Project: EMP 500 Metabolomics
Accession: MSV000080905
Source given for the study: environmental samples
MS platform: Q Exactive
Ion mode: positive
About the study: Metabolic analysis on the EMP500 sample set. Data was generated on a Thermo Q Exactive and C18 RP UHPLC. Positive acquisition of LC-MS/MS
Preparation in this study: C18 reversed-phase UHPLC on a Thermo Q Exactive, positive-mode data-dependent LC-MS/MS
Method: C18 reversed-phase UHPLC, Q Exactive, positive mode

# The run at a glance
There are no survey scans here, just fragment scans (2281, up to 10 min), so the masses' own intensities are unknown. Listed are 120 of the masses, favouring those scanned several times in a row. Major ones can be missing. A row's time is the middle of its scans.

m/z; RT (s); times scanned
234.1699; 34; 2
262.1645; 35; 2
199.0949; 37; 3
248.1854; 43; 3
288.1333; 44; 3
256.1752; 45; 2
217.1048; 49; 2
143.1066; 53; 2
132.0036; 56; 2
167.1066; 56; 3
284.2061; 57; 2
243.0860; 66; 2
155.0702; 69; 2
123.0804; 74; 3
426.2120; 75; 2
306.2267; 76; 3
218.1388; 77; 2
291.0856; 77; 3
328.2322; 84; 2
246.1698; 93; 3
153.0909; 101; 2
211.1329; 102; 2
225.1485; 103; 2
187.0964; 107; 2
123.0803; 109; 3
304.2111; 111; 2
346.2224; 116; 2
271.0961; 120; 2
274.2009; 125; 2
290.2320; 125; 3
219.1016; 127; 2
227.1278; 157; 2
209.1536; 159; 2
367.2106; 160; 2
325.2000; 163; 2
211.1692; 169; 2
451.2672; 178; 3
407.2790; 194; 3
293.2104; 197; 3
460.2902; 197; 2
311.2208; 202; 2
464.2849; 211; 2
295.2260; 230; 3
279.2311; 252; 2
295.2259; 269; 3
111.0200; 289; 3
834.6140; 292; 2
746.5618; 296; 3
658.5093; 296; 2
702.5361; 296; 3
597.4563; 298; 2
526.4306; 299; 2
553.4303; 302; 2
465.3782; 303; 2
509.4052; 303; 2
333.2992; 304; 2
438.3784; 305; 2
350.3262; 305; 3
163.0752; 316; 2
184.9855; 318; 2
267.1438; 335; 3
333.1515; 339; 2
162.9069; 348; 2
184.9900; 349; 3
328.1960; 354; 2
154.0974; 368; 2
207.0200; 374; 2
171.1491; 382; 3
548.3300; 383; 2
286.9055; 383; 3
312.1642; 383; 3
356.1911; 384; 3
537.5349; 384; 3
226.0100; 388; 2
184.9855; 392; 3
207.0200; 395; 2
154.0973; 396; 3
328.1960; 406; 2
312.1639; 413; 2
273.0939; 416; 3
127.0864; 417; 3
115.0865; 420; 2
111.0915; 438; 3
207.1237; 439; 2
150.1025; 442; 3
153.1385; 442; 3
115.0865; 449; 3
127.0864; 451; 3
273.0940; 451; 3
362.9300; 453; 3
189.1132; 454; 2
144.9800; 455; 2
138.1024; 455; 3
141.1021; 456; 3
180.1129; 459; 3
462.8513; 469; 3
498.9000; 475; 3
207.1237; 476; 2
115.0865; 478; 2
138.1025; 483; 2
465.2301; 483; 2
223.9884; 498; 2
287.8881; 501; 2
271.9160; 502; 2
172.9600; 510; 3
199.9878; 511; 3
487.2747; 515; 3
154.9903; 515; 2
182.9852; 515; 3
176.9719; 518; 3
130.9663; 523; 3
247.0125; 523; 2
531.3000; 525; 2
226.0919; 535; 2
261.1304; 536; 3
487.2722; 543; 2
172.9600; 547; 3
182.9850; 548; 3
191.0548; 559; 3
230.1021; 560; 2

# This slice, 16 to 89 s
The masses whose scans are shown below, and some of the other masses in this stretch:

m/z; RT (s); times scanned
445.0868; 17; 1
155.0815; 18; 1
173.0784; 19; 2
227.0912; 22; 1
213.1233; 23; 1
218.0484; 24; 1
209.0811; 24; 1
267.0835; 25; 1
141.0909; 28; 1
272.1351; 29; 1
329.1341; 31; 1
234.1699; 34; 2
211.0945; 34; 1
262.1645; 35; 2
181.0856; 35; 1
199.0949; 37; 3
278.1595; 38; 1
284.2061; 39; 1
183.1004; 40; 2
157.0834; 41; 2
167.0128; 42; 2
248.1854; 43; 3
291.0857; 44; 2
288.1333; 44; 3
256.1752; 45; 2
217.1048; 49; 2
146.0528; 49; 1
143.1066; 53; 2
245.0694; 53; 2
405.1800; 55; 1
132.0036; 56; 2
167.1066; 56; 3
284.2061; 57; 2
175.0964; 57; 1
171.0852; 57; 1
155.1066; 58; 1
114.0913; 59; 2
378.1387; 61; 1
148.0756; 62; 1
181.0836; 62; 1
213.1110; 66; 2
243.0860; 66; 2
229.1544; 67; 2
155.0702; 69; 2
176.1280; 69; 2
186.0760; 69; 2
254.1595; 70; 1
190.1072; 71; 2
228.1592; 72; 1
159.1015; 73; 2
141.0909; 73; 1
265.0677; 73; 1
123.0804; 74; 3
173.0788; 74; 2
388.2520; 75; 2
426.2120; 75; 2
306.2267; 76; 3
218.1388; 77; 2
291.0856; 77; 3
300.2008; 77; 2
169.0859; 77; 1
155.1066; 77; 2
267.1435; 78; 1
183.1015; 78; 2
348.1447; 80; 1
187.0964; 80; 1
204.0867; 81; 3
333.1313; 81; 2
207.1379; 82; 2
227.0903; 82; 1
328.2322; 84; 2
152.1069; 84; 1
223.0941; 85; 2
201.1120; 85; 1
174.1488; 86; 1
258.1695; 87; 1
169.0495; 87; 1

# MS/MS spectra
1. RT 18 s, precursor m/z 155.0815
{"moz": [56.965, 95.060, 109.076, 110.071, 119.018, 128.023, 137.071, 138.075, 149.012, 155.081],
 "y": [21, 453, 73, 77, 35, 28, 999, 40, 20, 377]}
Ion C7H11N2O2+, likely [M+H]+ of C7H10N2O2; structure open.
Fragment ions: 95.060 C5H7N2+ (C2H4O2 lost); 109.076 C6H9N2+ (CH2O2 lost); 137.071 C7H9N2O+ (H2O lost); 155.081 C7H11N2O2+ (precursor)
Ranked candidates for C7H10N2O2 [M+H]+: 3-(1-methylimidazol-4-yl)propanoic acid, Cn1cnc(CCC(=O)O)c1 (10%); none of these (90%)

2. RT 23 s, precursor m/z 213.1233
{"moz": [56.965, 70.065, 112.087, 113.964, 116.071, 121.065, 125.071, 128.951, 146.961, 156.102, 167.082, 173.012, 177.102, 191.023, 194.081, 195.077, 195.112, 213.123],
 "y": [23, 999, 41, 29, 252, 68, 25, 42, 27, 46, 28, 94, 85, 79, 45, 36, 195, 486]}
Ion C10H17N2O3+, likely [M+H]+ of C10H16N2O3; structure open. Class: Carboxylic acids and derivatives.
Fragment ions: 70.065 C4H8N+ (C6H9NO3 lost); 116.071 C5H10NO2+ (C5H7NO lost); 121.065 C8H9O+ (C2H8N2O2 lost); 156.102 C8H14NO2+ (C2H3NO lost); 177.102 C10H13N2O+ (2 H2O lost); 195.112 C10H15N2O2+ (H2O lost); 213.123 C10H17N2O3+ (precursor)
Ranked candidates for C10H16N2O3 [M+H]+: Pro-Pro, O=C(O)C1CCCN1C(=O)C1CCCN1 (20%); none of these (80%)

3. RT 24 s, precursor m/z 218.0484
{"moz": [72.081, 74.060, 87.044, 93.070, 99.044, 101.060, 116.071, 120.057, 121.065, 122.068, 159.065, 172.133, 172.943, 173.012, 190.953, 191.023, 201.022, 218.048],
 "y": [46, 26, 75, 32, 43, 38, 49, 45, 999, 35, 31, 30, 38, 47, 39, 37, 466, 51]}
Composition C8H12NO4S+; not identified further. Class: Organic sulfuric acids and derivatives.
Fragment ions: 72.081 C4H10N+ (C4H2O4S lost); 87.044 C4H7O2+ (C4H5NO2S lost); 99.044 C5H7O2+ (C3H5NO2S lost); 116.071 C5H10NO2+ (C3H2O2S lost); 121.065 C8H9O+ (H3NO3S lost); 201.022 C8H9O4S+ (NH3 lost); 218.048 C8H12NO4S+ (precursor)

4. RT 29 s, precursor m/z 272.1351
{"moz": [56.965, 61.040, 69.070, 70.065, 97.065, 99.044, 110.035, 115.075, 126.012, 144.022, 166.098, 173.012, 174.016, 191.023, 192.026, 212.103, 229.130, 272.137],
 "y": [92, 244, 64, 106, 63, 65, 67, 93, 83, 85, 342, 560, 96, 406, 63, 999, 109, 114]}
Losses from the precursor: HNCO to 229.130. Small ions: 110.035 C4H4N3O+, 99.044 C5H7O2+, 97.065 C6H9O+, 70.065 C4H8N+, 69.070 C5H9+.

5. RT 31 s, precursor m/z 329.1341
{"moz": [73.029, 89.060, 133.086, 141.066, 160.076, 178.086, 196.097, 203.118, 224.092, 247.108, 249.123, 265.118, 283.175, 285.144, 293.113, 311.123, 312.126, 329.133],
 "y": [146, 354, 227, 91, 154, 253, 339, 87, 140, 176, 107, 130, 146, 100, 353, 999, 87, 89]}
Ion C14H21N2O7+, likely [M+H]+ of C14H20N2O7; structure open.
Fragment ions: 73.029 C3H5O2+; 89.060 C4H9O2+; 133.086 C6H13O3+ (C8H8N2O4 lost); 141.066 C6H9N2O2+ (C8H12O5 lost); 160.076 C10H10NO+ (C4H11NO6 lost); 178.086 C10H12NO2+ (C4H9NO5 lost); 196.097 C10H14NO3+ (C4H7NO4 lost); 203.118 C12H15N2O+ (C2H6O6 lost); 224.092 C11H14NO4+ (C3H7NO3 lost); 247.108 C13H15N2O3+; 249.123 C13H17N2O3+ (CH4O4 lost); 265.118 C13H17N2O4+ (CH2O2 + H2O lost); 285.144 C13H21N2O5+ (CO2 lost); 293.113 C14H17N2O5+ (2 H2O lost); 311.123 C14H19N2O6+ (H2O lost); 329.133 C14H21N2O7+ (precursor)

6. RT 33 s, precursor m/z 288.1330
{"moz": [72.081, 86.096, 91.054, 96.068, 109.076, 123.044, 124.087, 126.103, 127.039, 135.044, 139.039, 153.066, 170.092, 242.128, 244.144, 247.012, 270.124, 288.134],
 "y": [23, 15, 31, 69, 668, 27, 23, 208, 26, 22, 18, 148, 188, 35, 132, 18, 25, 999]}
Composition C15H18N3O3+; not identified further. Class: Carboxylic acids and derivatives.
Fragment ions: 91.054 C7H7+ (C8H11N3O3 lost); 109.076 C6H9N2+ (C9H9NO3 lost); 123.044 C7H7O2+ (C8H11N3O lost); 126.103 C6H12N3+ (C9H6O3 lost); 153.066 C7H9N2O2+ (C8H9NO lost); 170.092 C7H12N3O2+ (C8H6O lost); 242.128 C14H16N3O+ (CH2O2 lost); 244.144 C14H18N3O+ (CO2 lost); 288.134 C15H18N3O3+ (precursor)

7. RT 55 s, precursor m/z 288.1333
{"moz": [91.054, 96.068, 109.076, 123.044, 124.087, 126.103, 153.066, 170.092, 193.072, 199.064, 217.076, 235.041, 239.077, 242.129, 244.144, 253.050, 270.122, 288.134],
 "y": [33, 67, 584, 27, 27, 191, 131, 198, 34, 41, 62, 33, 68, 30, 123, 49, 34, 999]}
Composition C15H18N3O3+; not identified further. Class: Carboxylic acids and derivatives.
Fragment ions: 91.054 C7H7+ (C8H11N3O3 lost); 109.076 C6H9N2+ (C9H9NO3 lost); 123.044 C7H7O2+ (C8H11N3O lost); 124.087 C6H10N3+ (C9H8O3 lost); 126.103 C6H12N3+ (C9H6O3 lost); 153.066 C7H9N2O2+ (C8H9NO lost); 170.092 C7H12N3O2+ (C8H6O lost); 217.076 C15H9N2+; 242.129 C14H16N3O+ (CH2O2 lost); 244.144 C14H18N3O+ (CO2 lost); 288.134 C15H18N3O3+ (precursor)

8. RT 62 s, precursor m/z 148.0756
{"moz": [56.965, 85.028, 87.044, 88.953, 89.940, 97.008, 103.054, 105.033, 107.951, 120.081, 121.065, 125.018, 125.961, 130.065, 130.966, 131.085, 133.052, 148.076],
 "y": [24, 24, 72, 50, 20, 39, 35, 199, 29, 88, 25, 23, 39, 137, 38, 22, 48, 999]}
Ion C9H10NO+, likely [M+H]+ of C9H9NO; structure open. Class: Indoles and derivatives.
Fragment ions: 103.054 C8H7+ (CH3NO lost); 105.033 C7H5O+ (C2H5N lost); 120.081 C8H10N+ (CO lost); 121.065 C8H9O+ (HCN lost); 130.065 C9H8N+ (H2O lost); 133.052 C8H7NO+•; 148.076 C9H10NO+ (precursor)
Ranked candidates for C9H9NO [M+H]+: 3-methyl-1H-indol-2-ol, Cc1c(O)[nH]c2ccccc12 (20%); none of these (80%)

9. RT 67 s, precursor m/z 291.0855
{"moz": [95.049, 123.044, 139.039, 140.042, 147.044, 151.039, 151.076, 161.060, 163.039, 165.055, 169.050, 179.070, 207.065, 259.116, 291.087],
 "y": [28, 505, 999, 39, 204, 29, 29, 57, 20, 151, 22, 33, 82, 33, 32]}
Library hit: epicatechin; C15H14O6; [M+H]+; Oc1cc(O)c2c(c1)OC(c1ccc(O)c(O)c1)C(O)C2. Alternative with the same formula: 3`,4,4`,5,7-Pentahydroxyflavan (Oc1cc(O)c2c(c1)OC(c1ccc(O)c(O)c1)CC2O). Compound class: Phenylpropanoids and polyketides > Flavonoids.
Fragment ions: 95.049 C6H7O+ (C9H8O5 lost); 123.044 C7H7O2+ (C8H8O4 lost); 139.039 C7H7O3+ (C8H8O3 lost); 147.044 C9H7O2+ (C6H8O4 lost); 151.039 C8H7O3+ (C7H8O3 lost); 161.060 C10H9O2+ (C5H6O4 lost); 163.039 C9H7O3+ (C6H8O3 lost); 165.055 C9H9O3+ (C6H6O3 lost); 169.050 C8H9O4+ (C7H6O2 lost); 179.070 C10H11O3+ (C5H4O3 lost); 207.065 C11H11O4+ (C4H4O2 lost); 291.087 C15H15O6+ (precursor)

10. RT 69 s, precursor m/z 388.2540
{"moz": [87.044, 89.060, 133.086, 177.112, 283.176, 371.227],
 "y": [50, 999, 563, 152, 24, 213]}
Best structure, with high confidence: Octaethylene glycol, OCCOCCOCCOCCOCCOCCOCCOCCO (C16H34O9, [M+NH4]+). Class: Organooxygen compounds.
Fragment ions: 87.044 C4H7O2+; 89.060 C4H9O2+; 133.086 C6H13O3+; 177.112 C8H17O4+; 371.227 C16H35O9+ (NH3 lost)
Ranked candidates for C16H34O9 [M+NH4]+: Octaethylene glycol, OCCOCCOCCOCCOCCOCCOCCOCCO (91%); none of these (9%)

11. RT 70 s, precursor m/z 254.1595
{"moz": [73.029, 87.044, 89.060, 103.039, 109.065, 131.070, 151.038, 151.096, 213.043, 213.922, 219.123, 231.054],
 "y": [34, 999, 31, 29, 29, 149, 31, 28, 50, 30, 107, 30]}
Ion C10H24NO6+, likely [M+NH4]+ of C10H20O6; structure open.
Fragment ions: 87.044 C4H7O2+; 131.070 C6H11O3+; 219.123 C10H19O5+ (H2O + NH3 lost)
Ranked candidates for C10H20O6 [M+NH4]+: O=CCOCCOCCOCCOCCO (7%); 2-[2-[2-(2-hydroxyethoxy)ethoxy]ethoxy]ethyl acetate, CC(=O)OCCOCCOCCOCCO (in silico) (3%); none of these (90%)

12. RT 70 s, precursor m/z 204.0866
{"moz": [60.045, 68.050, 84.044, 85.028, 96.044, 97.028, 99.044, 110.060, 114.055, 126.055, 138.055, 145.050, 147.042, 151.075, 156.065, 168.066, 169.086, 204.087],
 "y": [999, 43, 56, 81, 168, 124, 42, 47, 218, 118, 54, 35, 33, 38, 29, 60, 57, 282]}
Composition C8H14NO5+; not identified further. Class: Organooxygen compounds.
Fragment ions: 60.045 C2H6NO+ (C6H8O4 lost); 68.050 C4H6N+ (C4H8O5 lost); 84.044 C4H6NO+ (C4H8O4 lost); 85.028 C4H5O2+ (C4H9NO3 lost); 96.044 C5H6NO+ (C3H8O4 lost); 97.028 C5H5O2+ (C3H9NO3 lost); 99.044 C5H7O2+ (C3H7NO3 lost); 110.060 C6H8NO+ (C2H6O4 lost); 114.055 C5H8NO2+ (C3H6O3 lost); 126.055 C6H8NO2+ (C2H6O3 lost); 138.055 C7H8NO2+; 168.066 C8H10NO3+ (2 H2O lost); 204.087 C8H14NO5+ (precursor)

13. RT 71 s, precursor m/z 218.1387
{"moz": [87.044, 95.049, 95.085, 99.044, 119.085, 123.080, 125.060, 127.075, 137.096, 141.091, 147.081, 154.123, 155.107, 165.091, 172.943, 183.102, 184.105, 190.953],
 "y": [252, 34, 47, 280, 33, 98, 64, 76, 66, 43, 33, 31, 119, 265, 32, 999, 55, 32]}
Composition C10H20NO4+; not identified further.
Fragment ions: 87.044 C4H7O2+ (C6H13NO2 lost); 95.085 C7H11+ (C3H9NO4 lost); 99.044 C5H7O2+ (C5H13NO2 lost); 123.080 C8H11O+; 125.060 C7H9O2+; 127.075 C7H11O2+ (C3H9NO2 lost); 137.096 C9H13O+; 141.091 C8H13O2+ (C2H7NO2 lost); 155.107 C9H15O2+ (CH5NO2 lost); 165.091 C10H13O2+ (2 H2O + NH3 lost); 183.102 C10H15O3+ (H2O + NH3 lost)

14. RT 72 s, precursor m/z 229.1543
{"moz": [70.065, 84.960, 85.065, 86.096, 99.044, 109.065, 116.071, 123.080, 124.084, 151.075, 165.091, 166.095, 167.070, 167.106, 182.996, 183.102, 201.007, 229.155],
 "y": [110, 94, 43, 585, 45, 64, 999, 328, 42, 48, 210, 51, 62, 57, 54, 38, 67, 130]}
Ion C11H21N2O3+, likely [M+H]+ of C11H20N2O3; structure open. Class: Carboxylic acids and derivatives.
Fragment ions: 70.065 C4H8N+ (C7H13NO3 lost); 85.065 C5H9O+ (C6H12N2O2 lost); 86.096 C5H12N+ (C6H9NO3 lost); 99.044 C5H7O2+ (C6H14N2O lost); 109.065 C7H9O+ (C4H12N2O2 lost); 116.071 C5H10NO2+ (C6H11NO lost); 123.080 C8H11O+ (C3H10N2O2 lost); 151.075 C9H11O2+; 165.091 C10H13O2+; 167.106 C10H15O2+ (CH6N2O lost); 229.155 C11H21N2O3+ (precursor)
Ranked candidates for C11H20N2O3 [M+H]+: H-Ile-Pro-OH, CCC(C)C(N)C(=O)N1CCCC1C(=O)O (16%); Leucylproline, CC(C)CC(N)C(=O)N1CCCC1C(=O)O (15%); 1-[(2S)-2-aminohexanoyl]pyrrolidine-2-carboxylic acid, CCCCC(N)C(=O)N1CCCC1C(=O)O (4%); none of these (65%)

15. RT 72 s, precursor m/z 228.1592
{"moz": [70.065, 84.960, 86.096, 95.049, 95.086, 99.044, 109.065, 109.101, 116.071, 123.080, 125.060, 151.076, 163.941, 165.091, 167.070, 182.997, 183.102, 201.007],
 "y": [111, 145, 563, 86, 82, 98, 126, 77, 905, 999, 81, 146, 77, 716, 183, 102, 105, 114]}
Composition C12H22NO3+; not identified further.
Fragment ions: 95.049 C6H7O+ (C6H15NO2 lost); 95.086 C7H11+ (C5H11NO3 lost); 99.044 C5H7O2+ (C7H15NO lost); 109.065 C7H9O+ (C5H13NO2 lost); 109.101 C8H13+ (C4H9NO3 lost); 123.080 C8H11O+ (C4H11NO2 lost); 125.060 C7H9O2+ (C5H13NO lost); 151.076 C9H11O2+; 165.091 C10H13O2+; 183.102 C10H15O3+ (C2H7N lost)

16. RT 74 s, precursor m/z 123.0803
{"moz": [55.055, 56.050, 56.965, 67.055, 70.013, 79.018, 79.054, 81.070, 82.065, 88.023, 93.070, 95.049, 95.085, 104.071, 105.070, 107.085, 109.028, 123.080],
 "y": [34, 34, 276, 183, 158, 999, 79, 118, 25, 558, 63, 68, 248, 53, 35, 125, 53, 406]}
Ion C8H11O+, likely [M+H]+ of C8H10O; structure open.
Fragment ions: 67.055 C5H7+ (C3H4O lost); 79.018 C5H3O+ (C3H8 lost); 79.054 C6H7+ (C2H4O lost); 81.070 C6H9+ (C2H2O lost); 93.070 C7H9+ (CH2O lost); 95.049 C6H7O+ (C2H4 lost); 95.085 C7H11+ (CO lost); 123.080 C8H11O+ (precursor)

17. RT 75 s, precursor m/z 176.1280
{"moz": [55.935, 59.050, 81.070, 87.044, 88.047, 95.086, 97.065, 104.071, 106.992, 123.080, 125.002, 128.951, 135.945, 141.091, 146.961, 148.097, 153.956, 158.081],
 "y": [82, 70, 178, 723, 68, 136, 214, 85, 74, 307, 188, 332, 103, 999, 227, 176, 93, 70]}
Ion C8H18NO3+, likely [M+NH4]+ of C8H14O3; structure open.
Fragment ions: 59.050 C3H7O+ (C5H11NO2 lost); 81.070 C6H9+; 87.044 C4H7O2+ (C4H11NO lost); 95.086 C7H11+; 97.065 C6H9O+; 123.080 C8H11O+ (2 H2O + NH3 lost); 141.091 C8H13O2+ (H2O + NH3 lost)

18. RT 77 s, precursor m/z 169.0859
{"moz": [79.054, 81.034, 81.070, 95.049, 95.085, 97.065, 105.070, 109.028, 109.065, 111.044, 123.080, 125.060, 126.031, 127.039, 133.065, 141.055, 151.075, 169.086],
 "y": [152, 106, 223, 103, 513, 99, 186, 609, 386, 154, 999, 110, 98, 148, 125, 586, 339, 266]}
Composition C9H13O3+; not identified further.
Fragment ions: 79.054 C6H7+ (C3H6O3 lost); 81.034 C5H5O+ (C4H8O2 lost); 81.070 C6H9+ (C3H4O3 lost); 95.049 C6H7O+ (C3H6O2 lost); 95.085 C7H11+ (C2H2O3 lost); 97.065 C6H9O+ (C3H4O2 lost); 105.070 C8H9+ (CH2O2 + H2O lost); 109.028 C6H5O2+ (C3H8O lost); 109.065 C7H9O+ (C2H4O2 lost); 111.044 C6H7O2+ (C3H6O lost); 123.080 C8H11O+ (CH2O2 lost); 125.060 C7H9O2+ (C2H4O lost); 127.039 C6H7O3+ (C3H6 lost); 133.065 C9H9O+ (2 H2O lost); 141.055 C7H9O3+ (C2H4 lost); 151.075 C9H11O2+ (H2O lost); 169.086 C9H13O3+ (precursor)

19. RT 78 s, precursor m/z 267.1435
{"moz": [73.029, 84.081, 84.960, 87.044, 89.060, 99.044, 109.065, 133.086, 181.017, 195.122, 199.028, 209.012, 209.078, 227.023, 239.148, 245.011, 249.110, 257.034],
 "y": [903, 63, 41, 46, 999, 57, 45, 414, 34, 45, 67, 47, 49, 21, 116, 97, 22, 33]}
Ion C11H23O7+, likely [M+H]+ of C11H22O7; structure open. Class: Carboxylic acids and derivatives.
Fragment ions: 73.029 C3H5O2+ (C8H18O5 lost); 87.044 C4H7O2+ (C7H16O5 lost); 89.060 C4H9O2+ (C7H14O5 lost); 99.044 C5H7O2+; 109.065 C7H9O+; 133.086 C6H13O3+ (C5H10O4 lost); 195.122 C8H19O5+ (C3H4O2 lost); 239.148 C10H23O6+ (CO lost)
Ranked candidates for C11H22O7 [M+H]+: O=COCCOCCOCCOCCOCCO (in silico) (22%); none of these (78%)

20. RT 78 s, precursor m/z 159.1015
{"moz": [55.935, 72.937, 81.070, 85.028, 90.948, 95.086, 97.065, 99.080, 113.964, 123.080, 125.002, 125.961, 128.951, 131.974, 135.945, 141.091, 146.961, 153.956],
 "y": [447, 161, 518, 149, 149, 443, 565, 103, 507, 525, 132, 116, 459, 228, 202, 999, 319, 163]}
Elutes with scan 17, and together they fit one molecule, C8H14O3, as [M+NH4]+ there and [M+H]+ here. So this ion is probably C8H15O3+.
Fragment ions: 81.070 C6H9+ (C2H6O3 lost); 85.028 C4H5O2+ (C4H10O lost); 95.086 C7H11+ (CH2O2 + H2O lost); 97.065 C6H9O+ (C2H6O2 lost); 99.080 C6H11O+ (C2H4O2 lost); 123.080 C8H11O+ (2 H2O lost); 141.091 C8H13O2+ (H2O lost)

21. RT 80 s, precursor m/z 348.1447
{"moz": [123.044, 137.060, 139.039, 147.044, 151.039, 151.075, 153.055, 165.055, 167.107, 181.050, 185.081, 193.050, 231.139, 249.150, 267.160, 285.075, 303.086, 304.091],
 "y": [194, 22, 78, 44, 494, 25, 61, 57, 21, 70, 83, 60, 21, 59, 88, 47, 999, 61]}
Composition C18H22NO6+; not identified further. Class: Flavonoids.
Fragment ions: 123.044 C7H7O2+; 139.039 C7H7O3+; 147.044 C9H7O2+; 151.039 C8H7O3+ (C10H15NO3 lost); 153.055 C8H9O3+ (C10H13NO3 lost); 165.055 C9H9O3+ (C9H13NO3 lost); 181.050 C9H9O4+ (C9H13NO2 lost); 185.081 C9H13O4+ (C9H9NO2 lost); 193.050 C10H9O4+ (C8H13NO2 lost); 249.150 C15H21O3+ (C3HNO3 lost); 285.075 C16H13O5+; 303.086 C16H15O6+ (C2H7N lost)

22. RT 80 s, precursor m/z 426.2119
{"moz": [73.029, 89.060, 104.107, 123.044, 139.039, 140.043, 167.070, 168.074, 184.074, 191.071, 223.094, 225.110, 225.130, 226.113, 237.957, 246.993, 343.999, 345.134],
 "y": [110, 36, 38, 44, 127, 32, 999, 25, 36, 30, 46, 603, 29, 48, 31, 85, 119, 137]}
Ion C21H32NO8+, likely [M+NH4]+ of C21H28O8; structure open.
Fragment ions: 73.029 C3H5O2+; 123.044 C7H7O2+; 139.039 C7H7O3+; 167.070 C9H11O3+; 345.134 C19H21O6+

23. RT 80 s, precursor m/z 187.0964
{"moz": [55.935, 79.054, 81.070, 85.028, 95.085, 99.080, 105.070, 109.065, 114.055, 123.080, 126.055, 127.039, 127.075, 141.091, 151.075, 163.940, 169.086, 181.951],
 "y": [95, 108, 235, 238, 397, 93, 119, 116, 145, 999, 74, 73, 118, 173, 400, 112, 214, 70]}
Composition C9H15O4+; not identified further.
Fragment ions: 79.054 C6H7+ (C3H8O4 lost); 81.070 C6H9+ (C3H6O4 lost); 85.028 C4H5O2+ (C5H10O2 lost); 95.085 C7H11+ (C2H4O4 lost); 99.080 C6H11O+ (C3H4O3 lost); 105.070 C8H9+; 109.065 C7H9O+ (C2H6O3 lost); 123.080 C8H11O+ (CH2O2 + H2O lost); 127.039 C6H7O3+ (C3H8O lost); 127.075 C7H11O2+ (C2H4O2 lost); 141.091 C8H13O2+ (CH2O2 lost); 151.075 C9H11O2+ (2 H2O lost); 169.086 C9H13O3+ (H2O lost)

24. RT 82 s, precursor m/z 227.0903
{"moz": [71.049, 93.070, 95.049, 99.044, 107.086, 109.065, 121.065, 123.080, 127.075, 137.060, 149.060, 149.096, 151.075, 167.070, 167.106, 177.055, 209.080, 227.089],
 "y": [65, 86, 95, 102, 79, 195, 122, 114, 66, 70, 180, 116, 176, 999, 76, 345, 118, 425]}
Ion C11H15O5+, likely [M+H]+ of C11H14O5; structure open.
Fragment ions: 71.049 C4H7O+ (C7H8O4 lost); 93.070 C7H9+ (C4H6O5 lost); 95.049 C6H7O+ (C5H8O4 lost); 99.044 C5H7O2+ (C6H8O3 lost); 107.086 C8H11+ (C3H4O5 lost); 109.065 C7H9O+ (C4H6O4 lost); 121.065 C8H9O+ (C3H6O4 lost); 123.080 C8H11O+ (C3H4O4 lost); 127.075 C7H11O2+ (C4H4O3 lost); 137.060 C8H9O2+ (C3H6O3 lost); 149.060 C9H9O2+ (C2H6O3 lost); 149.096 C10H13O+ (CH2O4 lost); 151.075 C9H11O2+ (C2H4O3 lost); 167.070 C9H11O3+ (C2H4O2 lost); 177.055 C10H9O3+; 209.080 C11H13O4+ (H2O lost); 227.089 C11H15O5+ (precursor)

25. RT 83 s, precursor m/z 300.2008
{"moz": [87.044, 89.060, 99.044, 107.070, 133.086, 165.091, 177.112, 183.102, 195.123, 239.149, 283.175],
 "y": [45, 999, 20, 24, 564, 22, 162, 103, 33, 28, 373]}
Best structure, with high confidence: Hexaethylene glycol, OCCOCCOCCOCCOCCOCCO (C12H26O7, [M+NH4]+). Class: Organooxygen compounds.
Fragment ions: 87.044 C4H7O2+; 89.060 C4H9O2+; 133.086 C6H13O3+; 183.102 C10H15O3+; 283.175 C12H27O7+ (NH3 lost)
Ranked candidates for C12H26O7 [M+NH4]+: Hexaethylene glycol, OCCOCCOCCOCCOCCOCCO (94%); none of these (6%)

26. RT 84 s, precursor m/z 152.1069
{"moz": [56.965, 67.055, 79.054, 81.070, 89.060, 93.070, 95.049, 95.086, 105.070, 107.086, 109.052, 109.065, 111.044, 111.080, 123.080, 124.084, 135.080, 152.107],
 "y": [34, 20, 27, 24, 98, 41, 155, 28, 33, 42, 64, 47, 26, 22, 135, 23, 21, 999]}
Ion C9H14NO+, likely [M+H]+ of C9H13NO; structure open.
Fragment ions: 67.055 C5H7+ (C4H7NO lost); 79.054 C6H7+ (C3H7NO lost); 81.070 C6H9+ (C3H5NO lost); 93.070 C7H9+ (C2H5NO lost); 95.049 C6H7O+ (C3H7N lost); 95.086 C7H11+ (C2H3NO lost); 105.070 C8H9+ (CH5NO lost); 107.086 C8H11+ (CH3NO lost); 109.052 C6H7NO+•; 109.065 C7H9O+ (C2H5N lost); 111.080 C7H11O+ (C2H3N lost); 123.080 C8H11O+ (CH3N lost); 135.080 C9H11O+ (NH3 lost); 152.107 C9H14NO+ (precursor)

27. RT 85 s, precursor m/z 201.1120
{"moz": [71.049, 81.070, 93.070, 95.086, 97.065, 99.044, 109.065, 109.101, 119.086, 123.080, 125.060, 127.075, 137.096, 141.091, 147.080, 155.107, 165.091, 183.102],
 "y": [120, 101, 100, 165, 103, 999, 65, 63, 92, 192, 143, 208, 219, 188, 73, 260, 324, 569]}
Ion C10H17O4+, likely [M+H]+ of C10H16O4; structure open.
Fragment ions: 71.049 C4H7O+ (C6H10O3 lost); 81.070 C6H9+ (C4H8O4 lost); 93.070 C7H9+ (C3H8O4 lost); 95.086 C7H11+ (C3H6O4 lost); 97.065 C6H9O+ (C4H8O3 lost); 99.044 C5H7O2+ (C5H10O2 lost); 109.065 C7H9O+ (C3H8O3 lost); 109.101 C8H13+ (C2H4O4 lost); 119.086 C9H11+; 123.080 C8H11O+ (C2H6O3 lost); 125.060 C7H9O2+ (C3H8O2 lost); 127.075 C7H11O2+ (C3H6O2 lost); 137.096 C9H13O+ (CH2O2 + H2O lost); 141.091 C8H13O2+ (C2H4O2 lost); 147.080 C10H11O+ (3 H2O lost); 155.107 C9H15O2+ (CH2O2 lost); 165.091 C10H13O2+ (2 H2O lost); 183.102 C10H15O3+ (H2O lost)
Ranked candidates for C10H16O4 [M+H]+: 6,9-dioxo-decanoic acid, CC(=O)CCC(=O)CCCCC(=O)O (31%); none of these (69%)

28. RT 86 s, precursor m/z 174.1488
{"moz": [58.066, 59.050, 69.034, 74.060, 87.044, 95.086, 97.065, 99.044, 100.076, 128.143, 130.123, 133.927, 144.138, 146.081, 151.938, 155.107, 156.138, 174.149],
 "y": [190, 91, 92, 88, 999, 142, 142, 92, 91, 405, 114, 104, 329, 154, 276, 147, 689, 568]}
Composition C9H20NO2+; not identified further.
Fragment ions: 59.050 C3H7O+ (C6H13NO lost); 69.034 C4H5O+; 87.044 C4H7O2+ (C5H13N lost); 95.086 C7H11+; 97.065 C6H9O+; 156.138 C9H18NO+ (H2O lost); 174.149 C9H20NO2+ (precursor)

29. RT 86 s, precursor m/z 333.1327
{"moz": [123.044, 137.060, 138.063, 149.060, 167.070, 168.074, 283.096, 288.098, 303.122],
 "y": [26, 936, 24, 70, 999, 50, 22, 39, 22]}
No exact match. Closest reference: Epiafzelechin Trimethyl Ether, COc1ccc(C2Oc3cc(OC)cc(OC)c3CC2O)cc1 ([M+H]+ 317.1384), shifted by +15.9949 (+O). Likely C18H20O6, observed as [M+H]+. Treat the relationship as a lead only.
Fragment ions: 123.044 C7H7O2+; 137.060 C8H9O2+ (C10H12O4 lost); 167.070 C9H11O3+ (C9H10O3 lost)

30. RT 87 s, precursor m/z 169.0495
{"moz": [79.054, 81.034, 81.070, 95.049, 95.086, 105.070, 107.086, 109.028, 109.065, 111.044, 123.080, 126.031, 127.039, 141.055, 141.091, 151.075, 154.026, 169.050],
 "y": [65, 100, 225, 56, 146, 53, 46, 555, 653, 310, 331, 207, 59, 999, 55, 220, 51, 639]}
Composition C8H9O4+; not identified further.
Fragment ions: 79.054 C6H7+ (C2H2O4 lost); 81.034 C5H5O+ (C3H4O3 lost); 81.070 C6H9+ (C2O4 lost); 95.049 C6H7O+ (C2H2O3 lost); 109.028 C6H5O2+ (C2H4O2 lost); 111.044 C6H7O2+ (C2H2O2 lost); 126.031 C6H6O3+•; 127.039 C6H7O3+ (C2H2O lost); 141.055 C7H9O3+ (CO lost); 169.050 C8H9O4+ (precursor)

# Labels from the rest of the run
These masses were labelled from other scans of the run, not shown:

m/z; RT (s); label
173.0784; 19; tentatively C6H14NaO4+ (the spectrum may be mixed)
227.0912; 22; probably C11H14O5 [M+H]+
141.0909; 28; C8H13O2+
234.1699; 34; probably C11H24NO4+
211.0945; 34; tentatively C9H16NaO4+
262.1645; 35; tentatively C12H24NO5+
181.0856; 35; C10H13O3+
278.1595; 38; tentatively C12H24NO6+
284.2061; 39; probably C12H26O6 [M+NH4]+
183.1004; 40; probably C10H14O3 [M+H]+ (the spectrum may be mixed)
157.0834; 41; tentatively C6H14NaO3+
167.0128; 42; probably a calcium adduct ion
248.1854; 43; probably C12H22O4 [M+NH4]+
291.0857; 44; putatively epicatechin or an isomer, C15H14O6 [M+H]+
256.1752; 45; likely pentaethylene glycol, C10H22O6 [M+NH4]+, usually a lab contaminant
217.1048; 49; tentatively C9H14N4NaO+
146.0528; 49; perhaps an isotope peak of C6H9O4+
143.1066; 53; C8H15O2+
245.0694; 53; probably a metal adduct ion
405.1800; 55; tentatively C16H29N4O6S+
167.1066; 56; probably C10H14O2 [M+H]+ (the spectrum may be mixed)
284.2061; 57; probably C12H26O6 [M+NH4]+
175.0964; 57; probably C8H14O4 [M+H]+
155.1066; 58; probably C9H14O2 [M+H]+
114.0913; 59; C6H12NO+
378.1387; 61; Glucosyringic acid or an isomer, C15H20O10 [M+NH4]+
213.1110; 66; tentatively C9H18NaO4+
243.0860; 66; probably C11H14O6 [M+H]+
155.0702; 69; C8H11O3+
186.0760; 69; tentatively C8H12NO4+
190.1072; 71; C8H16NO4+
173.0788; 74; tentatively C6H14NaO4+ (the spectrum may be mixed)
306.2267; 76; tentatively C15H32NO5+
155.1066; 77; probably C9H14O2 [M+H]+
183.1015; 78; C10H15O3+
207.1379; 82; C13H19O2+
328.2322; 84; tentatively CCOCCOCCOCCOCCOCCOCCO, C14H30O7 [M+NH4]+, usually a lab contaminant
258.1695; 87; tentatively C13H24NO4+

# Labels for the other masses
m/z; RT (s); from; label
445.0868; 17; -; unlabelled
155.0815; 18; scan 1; probably C7H10N2O2 [M+H]+
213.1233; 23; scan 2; probably C10H16N2O3 [M+H]+
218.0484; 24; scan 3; C8H12NO4S+
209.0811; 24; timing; probably [M+H-H2O]+ of the molecule that gives 227.0912 (C11H14O5)
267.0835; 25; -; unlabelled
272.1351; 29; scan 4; unlabelled
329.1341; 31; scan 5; probably C14H20N2O7 [M+H]+
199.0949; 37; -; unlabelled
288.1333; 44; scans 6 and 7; C15H18N3O3+
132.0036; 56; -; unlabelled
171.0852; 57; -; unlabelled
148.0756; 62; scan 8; probably C9H9NO [M+H]+
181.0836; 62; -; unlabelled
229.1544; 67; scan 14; probably C11H20N2O3 [M+H]+
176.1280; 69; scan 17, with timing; probably [M+NH4]+ of the molecule that gives 159.1015 (C8H14O3)
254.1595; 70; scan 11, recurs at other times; probably C10H20O6 [M+NH4]+ (perhaps background, or a peak's tail)
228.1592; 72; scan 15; C12H22NO3+
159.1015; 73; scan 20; probably C8H14O3 [M+H]+
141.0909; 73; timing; probably [M+H-H2O]+ of the molecule that gives 159.1015 (C8H14O3)
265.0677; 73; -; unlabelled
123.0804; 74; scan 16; probably C8H10O [M+H]+
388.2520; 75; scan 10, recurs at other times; Octaethylene glycol, C16H34O9 [M+NH4]+, usually a lab contaminant (perhaps background, or a peak's tail)
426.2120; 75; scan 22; probably C21H28O8 [M+NH4]+
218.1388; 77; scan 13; C10H20NO4+
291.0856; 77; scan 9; putatively epicatechin or an isomer, C15H14O6 [M+H]+
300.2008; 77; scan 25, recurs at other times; Hexaethylene glycol, C12H26O7 [M+NH4]+, usually a lab contaminant (perhaps background, or a peak's tail)
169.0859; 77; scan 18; C9H13O3+
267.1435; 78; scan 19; probably C11H22O7 [M+H]+
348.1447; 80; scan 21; C18H22NO6+
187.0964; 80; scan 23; C9H15O4+
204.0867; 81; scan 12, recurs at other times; C8H14NO5+ (perhaps background, or a peak's tail)
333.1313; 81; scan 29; probably C18H20O6 [M+H]+
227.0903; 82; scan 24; probably C11H14O5 [M+H]+
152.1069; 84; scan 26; probably C9H13NO [M+H]+
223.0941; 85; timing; probably [M+Na]+ of the molecule that gives 201.1120 (C10H16O4)
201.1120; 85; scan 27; probably C10H16O4 [M+H]+
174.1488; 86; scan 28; C9H20NO2+
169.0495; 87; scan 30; C8H9O4+

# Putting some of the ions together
- At 22 s, 2 masses probably come from one molecule, C11H14O5: 227.0912 [M+H]+ and 209.0811 [M+H-H2O]+.
- At 73 s, 3 masses probably come from one molecule, C8H14O3: 159.1015 [M+H]+, 176.1280 [M+NH4]+ and 141.0909 [M+H-H2O]+.
- At 85 s, 2 masses probably come from one molecule, C10H16O4: 201.1120 [M+H]+ and 223.0941 [M+Na]+.